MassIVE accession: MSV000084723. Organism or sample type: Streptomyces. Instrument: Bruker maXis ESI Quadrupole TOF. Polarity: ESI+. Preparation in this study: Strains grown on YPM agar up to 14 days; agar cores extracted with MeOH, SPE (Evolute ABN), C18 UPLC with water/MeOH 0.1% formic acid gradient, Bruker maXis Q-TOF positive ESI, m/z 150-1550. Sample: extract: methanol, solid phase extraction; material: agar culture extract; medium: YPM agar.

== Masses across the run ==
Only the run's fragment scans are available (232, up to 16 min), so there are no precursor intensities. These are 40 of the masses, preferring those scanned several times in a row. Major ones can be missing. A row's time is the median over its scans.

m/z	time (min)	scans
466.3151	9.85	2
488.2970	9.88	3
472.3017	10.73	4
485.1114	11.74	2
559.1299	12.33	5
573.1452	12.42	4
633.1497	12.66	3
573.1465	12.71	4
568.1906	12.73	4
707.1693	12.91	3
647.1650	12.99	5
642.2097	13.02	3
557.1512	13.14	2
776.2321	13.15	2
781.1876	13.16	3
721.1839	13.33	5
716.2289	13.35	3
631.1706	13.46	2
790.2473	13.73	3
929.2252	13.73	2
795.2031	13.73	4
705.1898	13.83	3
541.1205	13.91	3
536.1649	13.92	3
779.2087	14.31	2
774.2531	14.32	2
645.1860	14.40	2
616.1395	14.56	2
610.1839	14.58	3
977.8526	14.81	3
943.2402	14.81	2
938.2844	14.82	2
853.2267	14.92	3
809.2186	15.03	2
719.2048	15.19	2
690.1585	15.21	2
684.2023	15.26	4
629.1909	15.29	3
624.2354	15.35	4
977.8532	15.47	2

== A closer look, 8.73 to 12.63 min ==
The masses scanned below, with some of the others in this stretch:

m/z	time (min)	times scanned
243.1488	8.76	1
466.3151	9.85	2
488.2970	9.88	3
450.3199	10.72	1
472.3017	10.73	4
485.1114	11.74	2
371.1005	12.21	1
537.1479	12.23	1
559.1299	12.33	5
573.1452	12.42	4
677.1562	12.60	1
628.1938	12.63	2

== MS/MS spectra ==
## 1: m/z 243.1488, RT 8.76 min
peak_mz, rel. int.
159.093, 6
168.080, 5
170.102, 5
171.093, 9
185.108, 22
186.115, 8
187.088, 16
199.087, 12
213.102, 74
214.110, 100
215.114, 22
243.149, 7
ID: Ion C15H19N2O+, likely [M+H]+ of C15H18N2O; structure open.
Peak formulas, by exact mass: m/z 243.149 C15H19N2O+ precursor | m/z 213.102 C13H13N2O+ (loss of C2H6) | m/z 199.087 C12H11N2O+ (loss of C3H8) | m/z 187.088 C11H11N2O+ (loss of C4H8) | m/z 185.108 C12H13N2+ (loss of C3H6O) | m/z 171.093 C11H11N2+ (loss of C4H8O) | m/z 168.080 C12H10N+ (loss of C3H9NO) | m/z 159.093 C10H11N2+ (loss of C5H8O)

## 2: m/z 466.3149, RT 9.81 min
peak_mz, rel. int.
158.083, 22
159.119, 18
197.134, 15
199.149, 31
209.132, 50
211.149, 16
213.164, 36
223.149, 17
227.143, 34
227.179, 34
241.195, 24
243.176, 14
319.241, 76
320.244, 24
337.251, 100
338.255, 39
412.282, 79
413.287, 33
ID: Tentative: glycocholic acid (C26H43NO6, [M+H]+), CC(CCC(=O)NCC(=O)O)C1CCC2C3C(O)CC4CC(O)CCC4(C)C3CC(O)C12C, or a close isomer. Belongs to Lipids and lipid-like molecules > Steroids and steroid derivatives.
Peak formulas, by exact mass: m/z 337.251 C24H33O+ | m/z 319.241 C24H31+ | m/z 243.176 C17H23O+ | m/z 241.195 C18H25+ | m/z 227.179 C17H23+ | m/z 227.143 C16H19O+ | m/z 223.149 C17H19+ | m/z 213.164 C16H21+ | m/z 211.149 C16H19+ | m/z 209.132 C16H17+ | m/z 199.149 C15H19+ | m/z 197.134 C15H17+ | m/z 159.119 C12H15+ | m/z 158.083 C7H12NO3+

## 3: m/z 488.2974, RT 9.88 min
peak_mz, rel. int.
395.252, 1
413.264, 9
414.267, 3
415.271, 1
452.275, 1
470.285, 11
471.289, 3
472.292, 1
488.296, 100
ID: Elutes with scan 2, and the two masses fit one molecule, C26H43NO6, as [M+H]+ there and [M+Na]+ here. That would make the ion C26H43NNaO6+.
Peak formulas, by exact mass: m/z 488.296 C26H43NNaO6+ precursor | m/z 470.285 C26H41NNaO5+ (loss of H2O) | m/z 413.264 C24H38NaO4+ (loss of C2H5NO2)

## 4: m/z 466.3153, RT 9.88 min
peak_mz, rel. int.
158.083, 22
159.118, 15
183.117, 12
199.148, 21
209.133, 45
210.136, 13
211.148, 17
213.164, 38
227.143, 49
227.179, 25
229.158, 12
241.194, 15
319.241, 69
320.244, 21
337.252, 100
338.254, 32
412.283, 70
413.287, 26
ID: C26H43NO6, [M+H]+: glycocholic acid or an isomer (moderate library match). CC(CCC(=O)NCC(=O)O)C1CCC2C3C(O)CC4CC(O)CCC4(C)C3CC(O)C12C. Class: Steroids and steroid derivatives.
Peak formulas, by exact mass: m/z 337.252 C24H33O+ | m/z 319.241 C24H31+ | m/z 241.194 C18H25+ | m/z 229.158 C16H21O+ | m/z 227.179 C17H23+ | m/z 227.143 C16H19O+ | m/z 213.164 C16H21+ | m/z 211.148 C16H19+ | m/z 209.133 C16H17+ | m/z 199.148 C15H19+ | m/z 183.117 C14H15+ | m/z 159.118 C12H15+ | m/z 158.083 C7H12NO3+

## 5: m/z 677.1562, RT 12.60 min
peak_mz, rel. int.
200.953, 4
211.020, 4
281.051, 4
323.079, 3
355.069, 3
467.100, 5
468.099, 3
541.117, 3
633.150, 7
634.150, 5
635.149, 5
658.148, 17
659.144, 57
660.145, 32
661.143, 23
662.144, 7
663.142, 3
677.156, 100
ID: Level 4: C24H29FN6O14S | [M+H]+.
Peak formulas, by exact mass: m/z 677.156 C24H30FN6O14S+ precursor | m/z 663.142 C23H28FN6O14S+ (loss of CH2) | m/z 659.144 C24H28FN6O13S+ (loss of H2O) | m/z 635.149 C22H28FN6O13S+ (loss of C2H2O) | m/z 634.150 C23H29FN5O13S+ (loss of HNCO)

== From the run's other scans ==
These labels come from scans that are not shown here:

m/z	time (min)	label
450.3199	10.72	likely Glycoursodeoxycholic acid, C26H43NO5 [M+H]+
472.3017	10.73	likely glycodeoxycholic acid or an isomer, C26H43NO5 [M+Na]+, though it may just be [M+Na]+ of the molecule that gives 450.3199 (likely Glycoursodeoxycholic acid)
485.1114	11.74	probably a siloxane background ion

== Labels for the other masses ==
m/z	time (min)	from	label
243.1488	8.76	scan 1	probably C15H18N2O [M+H]+
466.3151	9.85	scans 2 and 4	tentatively glycocholic acid or an isomer, C26H43NO6 [M+H]+
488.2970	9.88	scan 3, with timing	probably [M+Na]+ of the molecule that gives 466.3151 (tentatively glycocholic acid or an isomer)
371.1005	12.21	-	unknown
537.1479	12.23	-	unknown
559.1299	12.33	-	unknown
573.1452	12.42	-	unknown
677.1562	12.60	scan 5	probably C24H29FN6O14S [M+H]+
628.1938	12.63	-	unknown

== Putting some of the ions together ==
- At 9.85 min, 2 masses probably come from one molecule, tentatively glycocholic acid or an isomer (C26H43NO6): 466.3151 [M+H]+ and 488.2970 [M+Na]+.